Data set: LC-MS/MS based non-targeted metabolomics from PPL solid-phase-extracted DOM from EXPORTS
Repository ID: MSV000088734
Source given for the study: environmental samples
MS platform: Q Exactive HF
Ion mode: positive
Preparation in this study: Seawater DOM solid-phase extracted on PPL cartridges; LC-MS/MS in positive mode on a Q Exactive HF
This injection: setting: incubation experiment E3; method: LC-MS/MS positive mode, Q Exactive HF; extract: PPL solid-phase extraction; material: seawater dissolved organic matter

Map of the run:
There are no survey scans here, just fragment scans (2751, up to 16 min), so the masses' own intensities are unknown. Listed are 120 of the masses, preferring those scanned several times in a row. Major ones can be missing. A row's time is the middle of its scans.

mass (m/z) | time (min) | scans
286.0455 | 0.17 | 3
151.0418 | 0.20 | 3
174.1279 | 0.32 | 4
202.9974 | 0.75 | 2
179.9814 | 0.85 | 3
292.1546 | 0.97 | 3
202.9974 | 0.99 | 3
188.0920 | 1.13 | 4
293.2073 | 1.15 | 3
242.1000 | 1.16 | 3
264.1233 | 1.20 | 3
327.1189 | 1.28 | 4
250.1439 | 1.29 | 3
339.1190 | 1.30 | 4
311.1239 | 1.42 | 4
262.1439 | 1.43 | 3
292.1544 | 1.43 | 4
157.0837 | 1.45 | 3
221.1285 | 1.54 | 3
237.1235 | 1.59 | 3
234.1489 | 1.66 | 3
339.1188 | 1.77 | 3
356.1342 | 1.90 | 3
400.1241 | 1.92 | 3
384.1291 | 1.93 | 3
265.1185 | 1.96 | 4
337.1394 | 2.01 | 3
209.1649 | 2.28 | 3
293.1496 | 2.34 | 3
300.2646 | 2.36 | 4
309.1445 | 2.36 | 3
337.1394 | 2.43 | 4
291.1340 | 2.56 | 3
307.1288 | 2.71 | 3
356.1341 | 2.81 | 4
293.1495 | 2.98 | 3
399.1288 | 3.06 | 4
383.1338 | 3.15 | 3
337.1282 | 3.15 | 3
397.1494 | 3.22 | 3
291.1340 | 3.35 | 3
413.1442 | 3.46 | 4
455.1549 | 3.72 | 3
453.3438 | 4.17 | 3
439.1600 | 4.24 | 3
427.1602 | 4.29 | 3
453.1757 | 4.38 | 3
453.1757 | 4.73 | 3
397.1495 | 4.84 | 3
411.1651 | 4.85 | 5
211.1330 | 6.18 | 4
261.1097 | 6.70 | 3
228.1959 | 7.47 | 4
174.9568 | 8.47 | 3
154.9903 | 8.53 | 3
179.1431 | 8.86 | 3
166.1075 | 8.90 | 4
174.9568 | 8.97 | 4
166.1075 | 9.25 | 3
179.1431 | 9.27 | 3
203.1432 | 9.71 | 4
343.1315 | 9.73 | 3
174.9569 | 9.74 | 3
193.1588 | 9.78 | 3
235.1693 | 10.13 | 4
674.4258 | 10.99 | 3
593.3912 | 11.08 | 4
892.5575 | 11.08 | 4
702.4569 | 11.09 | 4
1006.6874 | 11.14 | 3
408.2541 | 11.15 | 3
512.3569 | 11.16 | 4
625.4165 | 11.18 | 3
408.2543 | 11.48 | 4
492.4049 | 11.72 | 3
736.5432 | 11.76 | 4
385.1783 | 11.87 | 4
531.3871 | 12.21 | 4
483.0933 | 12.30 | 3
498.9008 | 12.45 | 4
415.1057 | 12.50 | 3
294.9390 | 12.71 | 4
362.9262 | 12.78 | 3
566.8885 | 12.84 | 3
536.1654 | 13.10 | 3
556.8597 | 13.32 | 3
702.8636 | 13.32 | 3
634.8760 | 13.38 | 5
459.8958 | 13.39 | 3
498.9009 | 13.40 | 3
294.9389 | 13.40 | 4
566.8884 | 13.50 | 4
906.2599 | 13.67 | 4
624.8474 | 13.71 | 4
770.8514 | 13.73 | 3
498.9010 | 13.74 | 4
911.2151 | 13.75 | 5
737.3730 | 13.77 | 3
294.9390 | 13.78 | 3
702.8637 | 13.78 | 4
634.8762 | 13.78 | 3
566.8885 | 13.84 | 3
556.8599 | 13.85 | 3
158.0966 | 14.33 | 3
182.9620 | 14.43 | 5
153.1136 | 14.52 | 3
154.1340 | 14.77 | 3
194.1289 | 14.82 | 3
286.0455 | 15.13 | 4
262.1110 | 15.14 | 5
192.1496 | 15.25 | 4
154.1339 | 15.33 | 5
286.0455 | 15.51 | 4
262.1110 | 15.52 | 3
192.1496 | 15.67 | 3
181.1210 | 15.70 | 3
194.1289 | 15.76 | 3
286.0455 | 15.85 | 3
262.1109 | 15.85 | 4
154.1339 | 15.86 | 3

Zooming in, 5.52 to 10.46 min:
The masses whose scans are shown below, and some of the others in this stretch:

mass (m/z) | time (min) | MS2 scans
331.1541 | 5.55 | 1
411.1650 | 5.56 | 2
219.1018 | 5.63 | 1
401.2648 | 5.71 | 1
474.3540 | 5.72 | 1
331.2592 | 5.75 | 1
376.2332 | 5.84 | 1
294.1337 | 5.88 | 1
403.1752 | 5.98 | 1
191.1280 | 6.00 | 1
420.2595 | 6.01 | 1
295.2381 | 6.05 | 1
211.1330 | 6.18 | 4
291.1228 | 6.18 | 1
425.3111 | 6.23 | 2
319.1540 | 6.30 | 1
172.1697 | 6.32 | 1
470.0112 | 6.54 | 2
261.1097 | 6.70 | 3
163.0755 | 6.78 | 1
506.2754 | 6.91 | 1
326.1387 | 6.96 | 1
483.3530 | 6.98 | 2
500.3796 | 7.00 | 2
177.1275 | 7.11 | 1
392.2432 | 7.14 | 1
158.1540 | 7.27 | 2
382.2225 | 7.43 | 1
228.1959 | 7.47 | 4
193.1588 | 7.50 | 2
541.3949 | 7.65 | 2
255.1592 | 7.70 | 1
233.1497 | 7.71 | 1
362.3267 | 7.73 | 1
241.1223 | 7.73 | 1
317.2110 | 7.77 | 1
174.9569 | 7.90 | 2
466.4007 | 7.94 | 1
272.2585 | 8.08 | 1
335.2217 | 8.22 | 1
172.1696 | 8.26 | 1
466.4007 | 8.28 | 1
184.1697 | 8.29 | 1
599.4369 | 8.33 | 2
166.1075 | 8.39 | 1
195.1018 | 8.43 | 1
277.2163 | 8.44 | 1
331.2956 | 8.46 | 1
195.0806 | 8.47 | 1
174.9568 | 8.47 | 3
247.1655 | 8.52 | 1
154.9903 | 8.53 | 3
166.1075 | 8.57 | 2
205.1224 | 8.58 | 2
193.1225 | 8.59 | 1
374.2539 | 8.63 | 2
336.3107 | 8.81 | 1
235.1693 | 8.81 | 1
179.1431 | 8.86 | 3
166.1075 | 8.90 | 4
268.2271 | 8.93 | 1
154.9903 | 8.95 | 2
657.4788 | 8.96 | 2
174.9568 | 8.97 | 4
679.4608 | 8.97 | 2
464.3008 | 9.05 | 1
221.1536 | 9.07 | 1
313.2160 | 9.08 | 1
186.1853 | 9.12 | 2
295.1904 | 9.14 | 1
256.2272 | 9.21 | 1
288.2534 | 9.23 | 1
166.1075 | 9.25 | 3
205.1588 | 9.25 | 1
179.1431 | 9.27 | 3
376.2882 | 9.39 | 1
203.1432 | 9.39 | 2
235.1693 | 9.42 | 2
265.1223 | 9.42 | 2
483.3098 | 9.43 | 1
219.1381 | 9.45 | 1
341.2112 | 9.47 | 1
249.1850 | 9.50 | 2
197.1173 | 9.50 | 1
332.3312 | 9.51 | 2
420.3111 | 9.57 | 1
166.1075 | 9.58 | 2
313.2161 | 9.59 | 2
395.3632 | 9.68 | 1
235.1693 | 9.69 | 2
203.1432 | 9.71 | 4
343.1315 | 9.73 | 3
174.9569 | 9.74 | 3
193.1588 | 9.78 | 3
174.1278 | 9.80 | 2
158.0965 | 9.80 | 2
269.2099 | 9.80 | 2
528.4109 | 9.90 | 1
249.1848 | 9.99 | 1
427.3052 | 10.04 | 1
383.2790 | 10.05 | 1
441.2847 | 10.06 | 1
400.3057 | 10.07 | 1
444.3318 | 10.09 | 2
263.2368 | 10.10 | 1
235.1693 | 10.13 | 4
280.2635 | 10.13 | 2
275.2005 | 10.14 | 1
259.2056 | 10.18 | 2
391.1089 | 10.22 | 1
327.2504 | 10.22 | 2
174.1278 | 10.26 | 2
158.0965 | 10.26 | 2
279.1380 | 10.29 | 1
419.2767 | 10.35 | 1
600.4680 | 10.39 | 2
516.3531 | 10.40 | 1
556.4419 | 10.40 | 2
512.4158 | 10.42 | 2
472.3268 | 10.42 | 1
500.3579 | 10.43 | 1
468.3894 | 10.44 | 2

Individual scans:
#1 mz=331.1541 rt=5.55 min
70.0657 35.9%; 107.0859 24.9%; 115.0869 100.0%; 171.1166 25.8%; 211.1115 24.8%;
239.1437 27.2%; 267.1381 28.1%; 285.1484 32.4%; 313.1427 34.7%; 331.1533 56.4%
Neutral losses: CH2O2 to 285.1484, CH2O2 + H2O to 267.1381. Small ions: 115.0869 C5H11N2O+, 107.0859 C8H11+, 70.0657 C4H8N+. Often a marker: 70.0657 (proline immonium); isomers are possible.

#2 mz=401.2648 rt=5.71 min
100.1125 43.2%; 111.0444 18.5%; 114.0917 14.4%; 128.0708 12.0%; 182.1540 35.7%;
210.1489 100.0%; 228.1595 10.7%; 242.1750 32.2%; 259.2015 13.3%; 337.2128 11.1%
Ion C20H37N2O6+, likely [M+H]+ of C20H36N2O6; structure open. Likely class: Fatty Acyls.
Possible structures for C20H36N2O6 [M+H]+ (probability): 0.24 COC(=O)CCCCC(=O)NCCCCCCNC(=O)CCCCC(=O)OC; 0.03 O=C(O)CCCCCC(=O)NCCCCCCNC(=O)CCCCCC(=O)O; 0.73 other
Assigned peaks: 100.1125 C6H14N+; 111.0444 C6H7O2+; 114.0917 C6H12NO+; 128.0708 C6H10NO2+; 182.1540 C11H20NO+; 210.1489 C12H20NO2+; 228.1595 C12H22NO3+; 242.1750 C13H24NO3+; 259.2015 C13H27N2O3+; 337.2128 C18H29N2O4+

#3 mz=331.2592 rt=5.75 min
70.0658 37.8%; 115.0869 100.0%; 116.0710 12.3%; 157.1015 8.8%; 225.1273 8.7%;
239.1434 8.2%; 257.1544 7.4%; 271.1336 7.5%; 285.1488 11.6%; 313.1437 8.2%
Ion C17H35N2O4+, likely [M+H]+ of C17H34N2O4; structure open.
Assigned peaks: 70.0658 C4H8N+; 115.0869 C5H11N2O+; 116.0710 C5H10NO2+; 157.1015 C12H13+

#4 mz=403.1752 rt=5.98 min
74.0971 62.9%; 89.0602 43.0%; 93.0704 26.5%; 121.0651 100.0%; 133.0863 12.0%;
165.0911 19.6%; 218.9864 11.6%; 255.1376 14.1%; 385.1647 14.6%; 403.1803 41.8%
Ion C22H27O7+, likely [M+H]+ of C22H26O7; structure open.
Possible structures for C22H26O7 [M+H]+ (probability): 0.19 CC(=O)OC1=CC(C)C2CC3OC(=O)CC4C(C)=C(O)C(=O)C(C2(C)C1=O)C34C; 0.81 other
Assigned peaks: 89.0602 C4H9O2+; 93.0704 C7H9+; 121.0651 C8H9O+; 133.0863 C6H13O3+; 165.0911 C10H13O2+; 385.1647 C22H25O6+ loss of H2O; 403.1803 C22H27O7+ (precursor)

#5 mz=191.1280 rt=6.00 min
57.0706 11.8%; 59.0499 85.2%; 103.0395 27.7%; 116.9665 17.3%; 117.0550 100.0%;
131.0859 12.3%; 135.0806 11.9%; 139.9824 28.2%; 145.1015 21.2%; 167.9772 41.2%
Ion C9H19O4+, likely [M+H]+ of C9H18O4; structure open.
Assigned peaks: 57.0706 C4H9+; 59.0499 C3H7O+; 103.0395 C4H7O3+ loss of C5H12O; 117.0550 C5H9O3+ loss of C4H10O

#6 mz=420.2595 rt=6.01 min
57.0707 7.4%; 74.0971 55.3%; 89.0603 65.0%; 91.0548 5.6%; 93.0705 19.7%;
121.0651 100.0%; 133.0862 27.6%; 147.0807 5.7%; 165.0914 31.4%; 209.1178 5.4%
Composition C20H38NO8+; not identified further.
Assigned peaks: 57.0707 C4H9+; 89.0603 C4H9O2+; 91.0548 C7H7+; 93.0705 C7H9+; 121.0651 C8H9O+; 133.0862 C6H13O3+; 147.0807 C10H11O+; 165.0914 C10H13O2+; 209.1178 C12H17O3+

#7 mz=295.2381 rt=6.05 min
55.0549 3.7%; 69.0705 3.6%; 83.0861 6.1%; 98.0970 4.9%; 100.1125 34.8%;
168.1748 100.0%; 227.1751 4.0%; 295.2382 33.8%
Composition C17H31N2O2+; not identified further.
Assigned peaks: 83.0861 C6H11+; 98.0970 C6H12N+; 100.1125 C6H14N+; 168.1748 C11H22N+; 295.2382 C17H31N2O2+ (precursor)

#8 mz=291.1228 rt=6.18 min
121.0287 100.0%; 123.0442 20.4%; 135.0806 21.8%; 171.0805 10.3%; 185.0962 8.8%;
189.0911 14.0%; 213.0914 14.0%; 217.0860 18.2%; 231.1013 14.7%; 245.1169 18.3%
Ion C16H19O5+, likely [M+H]+ of C16H18O5; structure open.
Assigned peaks: 121.0287 C7H5O2+; 123.0442 C7H7O2+; 135.0806 C9H11O+; 171.0805 C12H11O+; 185.0962 C13H13O+; 189.0911 C12H13O2+; 213.0914 C14H13O2+ loss of C2H6O3; 217.0860 C13H13O3+ loss of C3H6O2

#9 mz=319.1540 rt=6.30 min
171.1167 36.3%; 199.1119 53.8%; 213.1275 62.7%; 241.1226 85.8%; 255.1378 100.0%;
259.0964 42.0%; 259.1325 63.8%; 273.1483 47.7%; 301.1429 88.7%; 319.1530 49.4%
Composition C18H23O5+; not identified further.
Assigned peaks: 171.1167 C13H15+; 199.1119 C14H15O+; 213.1275 C15H17O+; 241.1226 C16H17O2+ loss of C2H6O3; 255.1378 C17H19O2+ loss of CH2O2 + H2O; 259.0964 C15H15O4+ loss of C3H8O; 319.1530 C18H23O5+ (precursor)

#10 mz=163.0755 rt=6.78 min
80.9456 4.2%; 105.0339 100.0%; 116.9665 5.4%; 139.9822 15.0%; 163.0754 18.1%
Composition C10H11O2+; not identified further.
Possible structures for C10H10O2 [M+H]+ (probability): 0.48 Allyl benzoate, C=CCOC(=O)c1ccccc1; 0.17 Benzoylacetone, CC(=O)CC(=O)c1ccccc1; 0.35 other
Assigned peaks: 105.0339 C7H5O+ loss of C3H6O; 163.0754 C10H11O2+ (precursor)

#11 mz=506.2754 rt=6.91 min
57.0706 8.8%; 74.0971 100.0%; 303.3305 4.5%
Small ions: 74.0971 C4H12N+. Formula candidates: C27H40NO8+ 0.17.

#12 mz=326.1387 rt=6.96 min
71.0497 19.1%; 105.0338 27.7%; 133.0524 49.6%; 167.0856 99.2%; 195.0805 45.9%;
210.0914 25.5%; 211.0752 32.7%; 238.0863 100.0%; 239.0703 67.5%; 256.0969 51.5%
Composition C19H20NO4+; not identified further.
Assigned peaks: 71.0497 C4H7O+; 105.0338 C7H5O+; 133.0524 C8H7NO+•; 167.0856 C13H11+; 195.0805 C14H11O+; 210.0914 C14H12NO+; 211.0752 C14H11O2+; 238.0863 C15H12NO2+ loss of C4H8O2; 239.0703 C15H11O3+ loss of C4H9NO; 256.0969 C15H14NO3+ loss of C4H6O

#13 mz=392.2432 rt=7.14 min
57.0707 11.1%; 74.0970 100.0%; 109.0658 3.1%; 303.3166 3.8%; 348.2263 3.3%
Best ion formula, uncertain: C22H34NO5+.
Assigned peaks: 57.0707 C4H9+; 74.0970 C4H12N+

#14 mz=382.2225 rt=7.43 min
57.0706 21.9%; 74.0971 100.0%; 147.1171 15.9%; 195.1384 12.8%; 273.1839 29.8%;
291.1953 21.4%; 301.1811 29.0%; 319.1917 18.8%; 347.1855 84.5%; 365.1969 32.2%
Composition C20H32NO6+; not identified further.
Assigned peaks: 57.0706 C4H9+; 147.1171 C11H15+; 195.1384 C12H19O2+; 301.1811 C19H25O3+; 319.1917 C19H27O4+ loss of CH5NO2; 347.1855 C20H27O5+ loss of H2O + NH3; 365.1969 C20H29O6+ loss of NH3

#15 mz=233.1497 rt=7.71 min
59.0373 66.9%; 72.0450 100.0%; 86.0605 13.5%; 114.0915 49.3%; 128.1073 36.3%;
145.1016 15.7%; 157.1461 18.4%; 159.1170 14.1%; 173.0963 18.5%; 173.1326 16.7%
Ion C10H21N2O4+, likely [M+H]+ of C10H20N2O4; structure open.
Assigned peaks: 72.0450 C3H6NO+; 86.0605 C4H8NO+; 114.0915 C6H12NO+; 128.1073 C7H14NO+

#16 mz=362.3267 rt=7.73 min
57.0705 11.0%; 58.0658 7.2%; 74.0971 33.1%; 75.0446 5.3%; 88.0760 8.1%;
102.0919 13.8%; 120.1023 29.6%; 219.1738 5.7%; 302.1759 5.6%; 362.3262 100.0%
Composition C20H44NO4+; not identified further. Likely class: Organonitrogen compounds.
Assigned peaks: 57.0705 C4H9+; 58.0658 C3H8N+; 74.0971 C4H12N+; 75.0446 C3H7O2+; 88.0760 C4H10NO+; 102.0919 C5H12NO+; 120.1023 C5H14NO2+; 362.3262 C20H44NO4+ (precursor)

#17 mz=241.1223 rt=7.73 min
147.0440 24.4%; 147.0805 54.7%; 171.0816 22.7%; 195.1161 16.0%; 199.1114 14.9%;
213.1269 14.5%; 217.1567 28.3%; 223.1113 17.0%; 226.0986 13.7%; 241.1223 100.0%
Composition C16H17O2+; not identified further.
Assigned peaks: 147.0440 C9H7O2+ loss of C7H10; 147.0805 C10H11O+ loss of C6H6O; 171.0816 C12H11O+ loss of C4H6O; 199.1114 C14H15O+ loss of C2H2O; 226.0986 C15H14O2+•; 241.1223 C16H17O2+ (precursor)

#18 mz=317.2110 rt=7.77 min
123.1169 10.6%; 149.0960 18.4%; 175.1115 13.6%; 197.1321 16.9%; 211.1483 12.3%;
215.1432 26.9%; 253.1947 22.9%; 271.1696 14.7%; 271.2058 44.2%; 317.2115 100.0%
Composition C20H29O3+; not identified further.
Possible structures (probability): 0.06 7-oxo-13-epi-pimara-8,15-dien-18-oic acid, C=CC1(C)CCC2=C(C1)C(=O)CC1C(C)(C(=O)O)CCCC21C as [M+H]+; 0.05 CC(C)C1C=CC2=C(CCC3C(C)(C(=O)O)CCCC23C)C1=O as [M+H]+; 0.04 C=CC1(C)CCC2=C(CCC3C(C)(C(=O)O)CCCC23C)C1=O as [M+H]+; 0.04 CC(C)C1(O)C=C2C(=O)CC3C(C)(C(=O)O)CCCC3(C)C2CC1 as [M+H-H2O]+; 0.81 other
Assigned peaks: 123.1169 C9H15+; 149.0960 C10H13O+; 175.1115 C12H15O+; 197.1321 C15H17+; 211.1483 C16H19+; 215.1432 C15H19O+; 271.1696 C18H23O2+ loss of C2H6O; 271.2058 C19H27O+ loss of CH2O2; 317.2115 C20H29O3+ (precursor)

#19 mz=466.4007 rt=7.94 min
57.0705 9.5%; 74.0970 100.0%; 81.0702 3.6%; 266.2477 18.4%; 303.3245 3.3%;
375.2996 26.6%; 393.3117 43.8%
Small ions: 74.0970 C4H12N+, 57.0705 C4H9+. Formula candidates: C27H52N3O3+ 0.41.

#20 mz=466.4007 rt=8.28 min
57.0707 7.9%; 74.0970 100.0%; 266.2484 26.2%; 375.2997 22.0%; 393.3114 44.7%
Formula candidates: C27H52N3O3+ 0.68. Top candidate: [M+H]+ of C27H51N3O3. Assuming C27H52N3O3+: fragment formulas: 393.3114 C23H41N2O3+, 266.2484 C17H32NO+, 74.0970 C4H12N+, 57.0707 C4H9+.

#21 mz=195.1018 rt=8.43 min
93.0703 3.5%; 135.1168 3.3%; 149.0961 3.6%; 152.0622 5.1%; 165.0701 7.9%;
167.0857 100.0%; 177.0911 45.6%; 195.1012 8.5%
Ion C11H15O3+, likely [M+H]+ of C11H14O3; structure open. Some main peaks are unassigned, so the spectrum may be mixed.

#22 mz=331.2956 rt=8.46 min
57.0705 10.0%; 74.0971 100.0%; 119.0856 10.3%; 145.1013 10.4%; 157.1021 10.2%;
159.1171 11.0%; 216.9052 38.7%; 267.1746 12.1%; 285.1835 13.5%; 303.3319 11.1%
Composition C18H39N2O3+; not identified further. Another ion of the same compound would help confirm this.
Assigned peaks: 57.0705 C4H9+; 74.0971 C4H12N+; 119.0856 C9H11+; 145.1013 C11H13+; 157.1021 C12H13+; 159.1171 C12H15+

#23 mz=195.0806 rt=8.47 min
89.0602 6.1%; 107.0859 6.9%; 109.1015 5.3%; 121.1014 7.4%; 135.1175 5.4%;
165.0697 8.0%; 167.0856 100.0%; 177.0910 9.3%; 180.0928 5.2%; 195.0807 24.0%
Composition C14H11O+; not identified further.
Assigned peaks: 165.0697 C13H9+ loss of CH2O; 167.0856 C13H11+ loss of CO; 195.0807 C14H11O+ (precursor)

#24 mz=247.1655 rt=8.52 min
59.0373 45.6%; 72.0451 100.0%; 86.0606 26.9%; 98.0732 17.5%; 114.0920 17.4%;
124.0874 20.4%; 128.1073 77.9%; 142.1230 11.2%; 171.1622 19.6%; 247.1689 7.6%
Ion C11H23N2O4+, likely [M+H]+ of C11H22N2O4; structure open.
Possible structures for C11H22N2O4 [M+H]+ (probability): 0.10 NC(=O)CCCCCCCCCCO[N+](=O)[O-] (in silico); 0.90 other
Assigned peaks: 72.0451 C3H6NO+; 86.0606 C4H8NO+; 114.0920 C6H12NO+; 128.1073 C7H14NO+; 142.1230 C8H16NO+; 247.1689 C11H23N2O4+ (precursor)

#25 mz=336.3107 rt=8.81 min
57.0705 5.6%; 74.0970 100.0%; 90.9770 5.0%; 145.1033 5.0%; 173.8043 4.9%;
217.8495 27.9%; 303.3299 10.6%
Small ions: 74.0970 C4H12N+, 57.0705 C4H9+.

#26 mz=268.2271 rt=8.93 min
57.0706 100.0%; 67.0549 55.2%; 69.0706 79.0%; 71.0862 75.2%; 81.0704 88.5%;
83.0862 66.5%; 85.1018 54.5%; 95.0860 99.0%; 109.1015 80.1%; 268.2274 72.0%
Composition C16H30NO2+; not identified further.
Possible structures for C16H31NO3 [M+H-H2O]+ (probability): 0.20 Gly-C14:0, CCCCCCCCCCCCCC(=O)NCC(=O)O; 0.80 other
Assigned peaks: 57.0706 C4H9+; 67.0549 C5H7+; 69.0706 C5H9+; 71.0862 C5H11+; 81.0704 C6H9+; 83.0862 C6H11+; 85.1018 C6H13+; 95.0860 C7H11+; 109.1015 C8H13+; 268.2274 C16H30NO2+ (precursor)

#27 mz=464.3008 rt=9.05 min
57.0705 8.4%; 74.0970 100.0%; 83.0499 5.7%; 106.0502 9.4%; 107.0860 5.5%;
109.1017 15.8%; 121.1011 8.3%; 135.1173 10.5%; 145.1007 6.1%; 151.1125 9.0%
Best ion formula, uncertain: C26H42NO6+.
Assigned peaks: 57.0705 C4H9+; 74.0970 C4H12N+; 83.0499 C5H7O+; 106.0502 C3H8NO3+; 107.0860 C8H11+; 109.1017 C8H13+; 121.1011 C9H13+; 135.1173 C10H15+; 145.1007 C11H13+; 151.1125 C10H15O+

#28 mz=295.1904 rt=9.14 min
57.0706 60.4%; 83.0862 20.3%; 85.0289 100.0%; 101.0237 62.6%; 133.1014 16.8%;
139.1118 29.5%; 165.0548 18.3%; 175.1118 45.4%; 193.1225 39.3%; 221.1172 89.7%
Ion C17H27O4+, likely [M+H]+ of C17H26O4; structure open.
Assigned peaks: 57.0706 C4H9+; 83.0862 C6H11+; 85.0289 C4H5O2+; 101.0237 C4H5O3+; 133.1014 C10H13+; 139.1118 C9H15O+; 165.0548 C9H9O3+; 175.1118 C12H15O+; 193.1225 C12H17O2+; 221.1172 C13H17O3+ loss of C4H10O

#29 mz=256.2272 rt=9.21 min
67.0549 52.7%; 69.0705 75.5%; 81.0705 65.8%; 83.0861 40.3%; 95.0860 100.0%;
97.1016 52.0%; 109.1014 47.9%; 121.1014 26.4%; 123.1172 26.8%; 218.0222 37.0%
Composition C15H30NO2+; not identified further.
Assigned peaks: 67.0549 C5H7+; 69.0705 C5H9+; 81.0705 C6H9+; 83.0861 C6H11+; 95.0860 C7H11+; 97.1016 C7H13+; 109.1014 C8H13+; 121.1014 C9H13+; 123.1172 C9H15+

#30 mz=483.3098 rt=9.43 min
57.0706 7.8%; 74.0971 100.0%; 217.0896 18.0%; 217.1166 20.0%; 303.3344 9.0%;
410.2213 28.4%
Small ions: 74.0971 C4H12N+, 57.0706 C4H9+.

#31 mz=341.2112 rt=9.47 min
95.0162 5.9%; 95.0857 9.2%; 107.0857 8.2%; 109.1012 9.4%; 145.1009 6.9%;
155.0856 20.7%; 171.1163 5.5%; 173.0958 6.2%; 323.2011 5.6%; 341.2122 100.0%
Composition C22H29O3+; not identified further.
Assigned peaks: 95.0857 C7H11+; 107.0857 C8H11+; 109.1012 C8H13+; 145.1009 C11H13+; 155.0856 C12H11+; 173.0958 C12H13O+; 323.2011 C22H27O2+ loss of H2O; 341.2122 C22H29O3+ (precursor)

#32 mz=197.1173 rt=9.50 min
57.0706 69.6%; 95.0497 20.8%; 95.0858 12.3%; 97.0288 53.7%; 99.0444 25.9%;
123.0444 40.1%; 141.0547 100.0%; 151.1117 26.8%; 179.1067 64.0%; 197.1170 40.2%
Composition C11H17O3+; not identified further.
Assigned peaks: 57.0706 C4H9+; 95.0497 C6H7O+; 95.0858 C7H11+; 97.0288 C5H5O2+; 99.0444 C5H7O2+ loss of C6H10O; 123.0444 C7H7O2+ loss of C4H10O; 141.0547 C7H9O3+ loss of C4H8; 151.1117 C10H15O+ loss of CH2O2; 179.1067 C11H15O2+ loss of H2O; 197.1170 C11H17O3+ (precursor)

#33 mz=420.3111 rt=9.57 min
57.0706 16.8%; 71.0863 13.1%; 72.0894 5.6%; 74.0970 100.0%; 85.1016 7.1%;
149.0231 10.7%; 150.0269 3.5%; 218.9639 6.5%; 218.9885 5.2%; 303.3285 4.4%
Composition C25H42NO4+; not identified further.
Assigned peaks: 57.0706 C4H9+; 71.0863 C5H11+; 74.0970 C4H12N+; 85.1016 C6H13+; 149.0231 C8H5O3+

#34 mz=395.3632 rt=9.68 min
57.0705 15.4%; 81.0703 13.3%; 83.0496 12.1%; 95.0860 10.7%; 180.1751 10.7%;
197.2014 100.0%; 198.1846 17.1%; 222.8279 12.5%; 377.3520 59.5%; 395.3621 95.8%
Small ions: 95.0860 C7H11+, 83.0496 C5H7O+, 81.0703 C6H9+, 57.0705 C4H9+.

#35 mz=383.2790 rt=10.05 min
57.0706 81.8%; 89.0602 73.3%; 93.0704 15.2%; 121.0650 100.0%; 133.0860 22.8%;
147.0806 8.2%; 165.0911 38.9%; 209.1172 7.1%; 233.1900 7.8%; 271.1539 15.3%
[M+H]+ of C22H38O5, probably Triton X-45(n=4), CC(C)(C)CC(C)(C)c1ccc(OCCOCCOCCOCCO)cc1. Likely class: Benzene and substituted derivatives.
Possible structures for C22H38O5 [M+H]+ (probability): 0.77 Triton X-45(n=4), CC(C)(C)CC(C)(C)c1ccc(OCCOCCOCCOCCO)cc1; 0.23 other
Assigned peaks: 57.0706 C4H9+; 93.0704 C7H9+; 121.0650 C8H9O+; 147.0806 C10H11O+; 165.0911 C10H13O2+; 209.1172 C12H17O3+; 233.1900 C16H25O+; 271.1539 C14H23O5+

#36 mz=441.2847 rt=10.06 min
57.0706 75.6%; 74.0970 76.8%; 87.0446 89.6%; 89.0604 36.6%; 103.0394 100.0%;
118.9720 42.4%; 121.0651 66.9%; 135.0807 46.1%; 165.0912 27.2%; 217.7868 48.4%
Ion C24H41O7+, likely [M+H]+ of C24H40O7; structure open.
Possible structures for C24H40O7 [M+H]+ (probability): 0.29 CCCCCCCCc1ccc(OCCOCCOCCOCCOCC(=O)O)cc1; 0.04 CCCCCC(C)(C)c1ccc(OCCOCCOCCOCCOCC(=O)O)cc1; 0.03 CC(C)(C)CC(C)(C)c1ccc(OCCOCCOCCOCCOCC(=O)O)cc1 (in silico); 0.64 other
Assigned peaks: 57.0706 C4H9+; 87.0446 C4H7O2+; 103.0394 C4H7O3+; 121.0651 C8H9O+; 135.0807 C9H11O+; 165.0912 C10H13O2+

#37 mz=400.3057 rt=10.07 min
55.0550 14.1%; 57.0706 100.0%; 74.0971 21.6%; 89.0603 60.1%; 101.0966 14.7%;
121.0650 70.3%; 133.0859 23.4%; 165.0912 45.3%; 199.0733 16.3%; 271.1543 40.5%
Appears at about the same time as scan 35, and together they fit one molecule, C22H38O5, as [M+H]+ there and [M+NH4]+ here. The ion is then C22H42NO5+.
Assigned peaks: 55.0550 C4H7+; 57.0706 C4H9+; 101.0966 C6H13O+; 121.0650 C8H9O+; 165.0912 C10H13O2+; 271.1543 C14H23O5+

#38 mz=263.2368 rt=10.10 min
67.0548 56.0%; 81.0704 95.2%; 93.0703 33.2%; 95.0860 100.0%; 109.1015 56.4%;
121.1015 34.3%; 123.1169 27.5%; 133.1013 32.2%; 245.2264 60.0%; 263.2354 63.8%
C18H30O, seen as [M+H]+. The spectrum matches 2,4,6-Tri-tert-butylphenol, CC(C)(C)c1cc(C(C)(C)C)c(O)c(C(C)(C)C)c1 (MSI level 2).
Assigned peaks: 67.0548 C5H7+; 81.0704 C6H9+; 93.0703 C7H9+; 95.0860 C7H11+; 109.1015 C8H13+; 121.1015 C9H13+; 123.1169 C9H15+; 133.1013 C10H13+; 245.2264 C18H29+ loss of H2O; 263.2354 C18H31O+ (precursor)

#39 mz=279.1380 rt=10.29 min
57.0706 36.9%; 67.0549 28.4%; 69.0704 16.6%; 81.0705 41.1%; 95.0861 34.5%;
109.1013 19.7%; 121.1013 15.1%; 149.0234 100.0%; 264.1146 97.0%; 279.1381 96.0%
Composition C19H19O2+; not identified further.
Assigned peaks: 57.0706 C4H9+; 67.0549 C5H7+; 69.0704 C5H9+; 81.0705 C6H9+; 95.0861 C7H11+; 109.1013 C8H13+; 121.1013 C9H13+; 264.1146 C18H16O2+•; 279.1381 C19H19O2+ (precursor)

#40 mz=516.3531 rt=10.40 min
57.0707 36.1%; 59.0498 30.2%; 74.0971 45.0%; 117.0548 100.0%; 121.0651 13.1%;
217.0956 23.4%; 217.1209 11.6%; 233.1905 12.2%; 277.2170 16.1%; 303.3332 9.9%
Composition C27H50NO8+; not identified further. Likely class: Benzene and substituted derivatives.
Assigned peaks: 57.0707 C4H9+; 59.0498 C3H7O+; 117.0548 C5H9O3+; 121.0651 C8H9O+; 233.1905 C16H25O+; 277.2170 C18H29O2+

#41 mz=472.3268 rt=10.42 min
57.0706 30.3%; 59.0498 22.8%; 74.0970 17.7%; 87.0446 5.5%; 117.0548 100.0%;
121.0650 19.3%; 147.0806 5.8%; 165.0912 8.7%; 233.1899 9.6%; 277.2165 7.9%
Ion C25H46NO7+, likely [M+NH4]+ of C25H42O7; structure open. Likely class: Benzene and substituted derivatives.
Possible structures for C25H42O7 [M+NH4]+ (probability): 0.21 COC(=O)COCCOCCOCCOCCOc1ccc(C(C)(C)CC(C)(C)C)cc1 (in silico); 0.04 CCCCCCCCc1ccc(OCCOCCOCCOCCOCC(=O)OC)cc1; 0.75 other
Assigned peaks: 57.0706 C4H9+; 59.0498 C3H7O+; 87.0446 C4H7O2+; 117.0548 C5H9O3+; 121.0650 C8H9O+; 147.0806 C10H11O+; 165.0912 C10H13O2+; 233.1899 C16H25O+; 277.2165 C18H29O2+

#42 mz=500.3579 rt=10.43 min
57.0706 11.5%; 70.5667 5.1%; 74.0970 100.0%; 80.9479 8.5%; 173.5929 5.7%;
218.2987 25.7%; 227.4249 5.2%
Best ion formula, uncertain: C27H50NO7+.
Assigned peaks: 57.0706 C4H9+; 74.0970 C4H12N+

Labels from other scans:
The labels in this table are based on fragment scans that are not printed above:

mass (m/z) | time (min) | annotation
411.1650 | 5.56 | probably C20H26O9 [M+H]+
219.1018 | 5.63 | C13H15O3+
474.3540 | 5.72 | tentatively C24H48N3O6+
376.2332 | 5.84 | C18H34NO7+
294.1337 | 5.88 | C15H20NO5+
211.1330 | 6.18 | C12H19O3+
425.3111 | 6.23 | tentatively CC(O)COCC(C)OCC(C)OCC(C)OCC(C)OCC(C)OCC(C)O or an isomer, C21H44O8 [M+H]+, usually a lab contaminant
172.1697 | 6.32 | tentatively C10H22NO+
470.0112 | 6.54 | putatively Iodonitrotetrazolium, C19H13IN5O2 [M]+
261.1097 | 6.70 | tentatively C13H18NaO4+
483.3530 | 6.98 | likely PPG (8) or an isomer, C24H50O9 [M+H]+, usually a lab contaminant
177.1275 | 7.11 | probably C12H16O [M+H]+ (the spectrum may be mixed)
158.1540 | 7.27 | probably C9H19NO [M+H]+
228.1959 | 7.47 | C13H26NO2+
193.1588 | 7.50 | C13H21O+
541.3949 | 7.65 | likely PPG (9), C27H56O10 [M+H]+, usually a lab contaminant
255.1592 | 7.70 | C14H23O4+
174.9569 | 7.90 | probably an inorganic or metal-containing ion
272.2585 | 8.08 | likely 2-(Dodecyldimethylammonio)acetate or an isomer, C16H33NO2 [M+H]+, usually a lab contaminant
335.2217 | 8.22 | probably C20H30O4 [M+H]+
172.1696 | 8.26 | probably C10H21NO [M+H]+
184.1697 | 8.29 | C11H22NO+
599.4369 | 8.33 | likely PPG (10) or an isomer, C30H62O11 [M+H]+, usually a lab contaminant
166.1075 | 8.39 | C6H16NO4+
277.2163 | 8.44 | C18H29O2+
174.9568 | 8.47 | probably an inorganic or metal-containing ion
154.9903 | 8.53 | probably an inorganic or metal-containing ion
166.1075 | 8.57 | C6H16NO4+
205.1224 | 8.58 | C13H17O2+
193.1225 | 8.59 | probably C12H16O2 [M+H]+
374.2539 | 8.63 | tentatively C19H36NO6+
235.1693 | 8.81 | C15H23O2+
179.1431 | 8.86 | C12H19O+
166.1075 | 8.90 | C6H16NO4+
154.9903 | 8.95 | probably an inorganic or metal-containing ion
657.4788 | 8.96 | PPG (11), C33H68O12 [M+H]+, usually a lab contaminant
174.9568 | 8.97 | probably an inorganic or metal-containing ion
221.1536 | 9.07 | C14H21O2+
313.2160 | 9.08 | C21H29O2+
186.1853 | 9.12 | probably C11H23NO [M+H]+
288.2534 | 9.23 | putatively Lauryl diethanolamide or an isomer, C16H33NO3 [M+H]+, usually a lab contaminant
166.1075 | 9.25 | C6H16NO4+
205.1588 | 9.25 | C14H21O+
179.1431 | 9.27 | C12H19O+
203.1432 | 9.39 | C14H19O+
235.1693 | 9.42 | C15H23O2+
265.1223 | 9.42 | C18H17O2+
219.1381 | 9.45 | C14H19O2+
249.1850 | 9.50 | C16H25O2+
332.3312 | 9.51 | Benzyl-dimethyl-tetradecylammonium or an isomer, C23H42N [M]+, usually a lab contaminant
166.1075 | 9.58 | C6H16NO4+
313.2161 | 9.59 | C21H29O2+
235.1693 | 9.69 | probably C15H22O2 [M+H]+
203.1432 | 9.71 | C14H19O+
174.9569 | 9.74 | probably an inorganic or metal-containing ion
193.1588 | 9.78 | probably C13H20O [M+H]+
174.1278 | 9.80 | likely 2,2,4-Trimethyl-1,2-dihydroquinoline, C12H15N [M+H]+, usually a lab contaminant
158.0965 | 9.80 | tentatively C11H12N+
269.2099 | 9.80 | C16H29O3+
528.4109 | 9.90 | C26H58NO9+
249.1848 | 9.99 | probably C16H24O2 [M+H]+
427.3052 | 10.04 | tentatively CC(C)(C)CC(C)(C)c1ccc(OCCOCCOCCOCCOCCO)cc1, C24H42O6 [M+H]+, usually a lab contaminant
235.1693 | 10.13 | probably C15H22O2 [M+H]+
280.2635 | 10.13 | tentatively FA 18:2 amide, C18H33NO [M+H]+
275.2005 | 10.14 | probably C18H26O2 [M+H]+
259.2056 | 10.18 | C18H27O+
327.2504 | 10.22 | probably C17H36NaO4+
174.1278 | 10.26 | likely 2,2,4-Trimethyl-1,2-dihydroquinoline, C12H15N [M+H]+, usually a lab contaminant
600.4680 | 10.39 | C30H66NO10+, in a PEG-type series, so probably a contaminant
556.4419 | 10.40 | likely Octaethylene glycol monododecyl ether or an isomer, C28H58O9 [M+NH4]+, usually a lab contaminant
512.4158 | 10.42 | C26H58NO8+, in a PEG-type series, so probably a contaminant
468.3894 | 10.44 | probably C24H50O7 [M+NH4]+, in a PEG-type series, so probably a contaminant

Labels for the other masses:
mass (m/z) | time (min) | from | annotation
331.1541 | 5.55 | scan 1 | no label
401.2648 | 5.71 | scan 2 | probably C20H36N2O6 [M+H]+
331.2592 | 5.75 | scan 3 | probably C17H34N2O4 [M+H]+
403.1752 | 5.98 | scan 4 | probably C22H26O7 [M+H]+
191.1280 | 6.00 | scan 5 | probably C9H18O4 [M+H]+
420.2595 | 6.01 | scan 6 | C20H38NO8+
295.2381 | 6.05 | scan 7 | C17H31N2O2+
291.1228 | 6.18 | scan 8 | probably C16H18O5 [M+H]+
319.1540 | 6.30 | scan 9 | C18H23O5+
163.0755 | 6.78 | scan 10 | C10H11O2+
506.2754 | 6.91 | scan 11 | no label
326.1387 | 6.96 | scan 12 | C19H20NO4+
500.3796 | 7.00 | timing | probably [M+NH4]+ of the molecule that gives 483.3530 (likely PPG (8) or an isomer), usually a lab contaminant
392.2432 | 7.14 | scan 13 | tentatively C22H34NO5+
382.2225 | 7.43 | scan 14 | C20H32NO6+
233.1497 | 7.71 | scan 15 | probably C10H20N2O4 [M+H]+
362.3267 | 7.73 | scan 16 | C20H44NO4+
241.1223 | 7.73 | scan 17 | C16H17O2+
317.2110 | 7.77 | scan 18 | C20H29O3+
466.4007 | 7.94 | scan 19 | no label
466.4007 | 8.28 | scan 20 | no label
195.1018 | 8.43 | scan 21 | probably C11H14O3 [M+H]+ (the spectrum may be mixed)
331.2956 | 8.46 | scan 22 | probably C18H39N2O3+
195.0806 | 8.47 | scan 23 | C14H11O+
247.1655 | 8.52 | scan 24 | probably C11H22N2O4 [M+H]+
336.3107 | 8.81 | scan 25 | no label
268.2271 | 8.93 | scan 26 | C16H30NO2+
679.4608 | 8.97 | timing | probably [M+Na]+ of the molecule that gives 657.4788 (PPG (11)), usually a lab contaminant
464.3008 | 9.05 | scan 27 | tentatively C26H42NO6+
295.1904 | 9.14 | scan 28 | probably C17H26O4 [M+H]+
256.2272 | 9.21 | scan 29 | C15H30NO2+
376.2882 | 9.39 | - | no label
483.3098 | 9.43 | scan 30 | no label
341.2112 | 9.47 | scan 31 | C22H29O3+
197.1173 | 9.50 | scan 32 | C11H17O3+
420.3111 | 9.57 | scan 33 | C25H42NO4+
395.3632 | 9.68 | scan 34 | no label
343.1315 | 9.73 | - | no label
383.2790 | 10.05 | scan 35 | likely Triton X-45(n=4), C22H38O5 [M+H]+, usually a lab contaminant
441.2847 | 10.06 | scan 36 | probably C24H40O7 [M+H]+
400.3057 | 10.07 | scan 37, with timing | probably [M+NH4]+ of the molecule that gives 383.2790 (likely Triton X-45(n=4)), usually a lab contaminant
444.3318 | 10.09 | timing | probably [M+NH4]+ of the molecule that gives 427.3052 (tentatively CC(C)(C)CC(C)(C)c1ccc(OCCOCCOCCOCCOCCO)cc1), usually a lab contaminant
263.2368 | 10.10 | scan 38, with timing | putatively 2,4,6-Tri-tert-butylphenol, C18H30O [M+H]+, usually a lab contaminant, though it may just be [M+H-NH3]+ of the molecule that gives 280.2635 (tentatively FA 18:2 amide)
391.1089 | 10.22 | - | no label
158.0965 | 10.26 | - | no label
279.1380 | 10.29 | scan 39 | C19H19O2+
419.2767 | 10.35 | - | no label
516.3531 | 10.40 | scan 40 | C27H50NO8+
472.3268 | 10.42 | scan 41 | probably C25H42O7 [M+NH4]+
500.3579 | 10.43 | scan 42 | tentatively C27H50NO7+

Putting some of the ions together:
- At 6.98 min, 2 masses probably come from one molecule, likely PPG (8) or an isomer (C24H50O9), usually a lab contaminant: 483.3530 [M+H]+ and 500.3796 [M+NH4]+.
- At 8.96 min, 2 masses probably come from one molecule, PPG (11) (C33H68O12), usually a lab contaminant: 657.4788 [M+H]+ and 679.4608 [M+Na]+.
- At 10.04 min, 2 masses probably come from one molecule, tentatively CC(C)(C)CC(C)(C)c1ccc(OCCOCCOCCOCCOCCO)cc1 (C24H42O6), usually a lab contaminant: 427.3052 [M+H]+ and 444.3318 [M+NH4]+.
- At 10.05 min, 2 masses probably come from one molecule, likely Triton X-45(n=4) (C22H38O5), usually a lab contaminant: 383.2790 [M+H]+ and 400.3057 [M+NH4]+.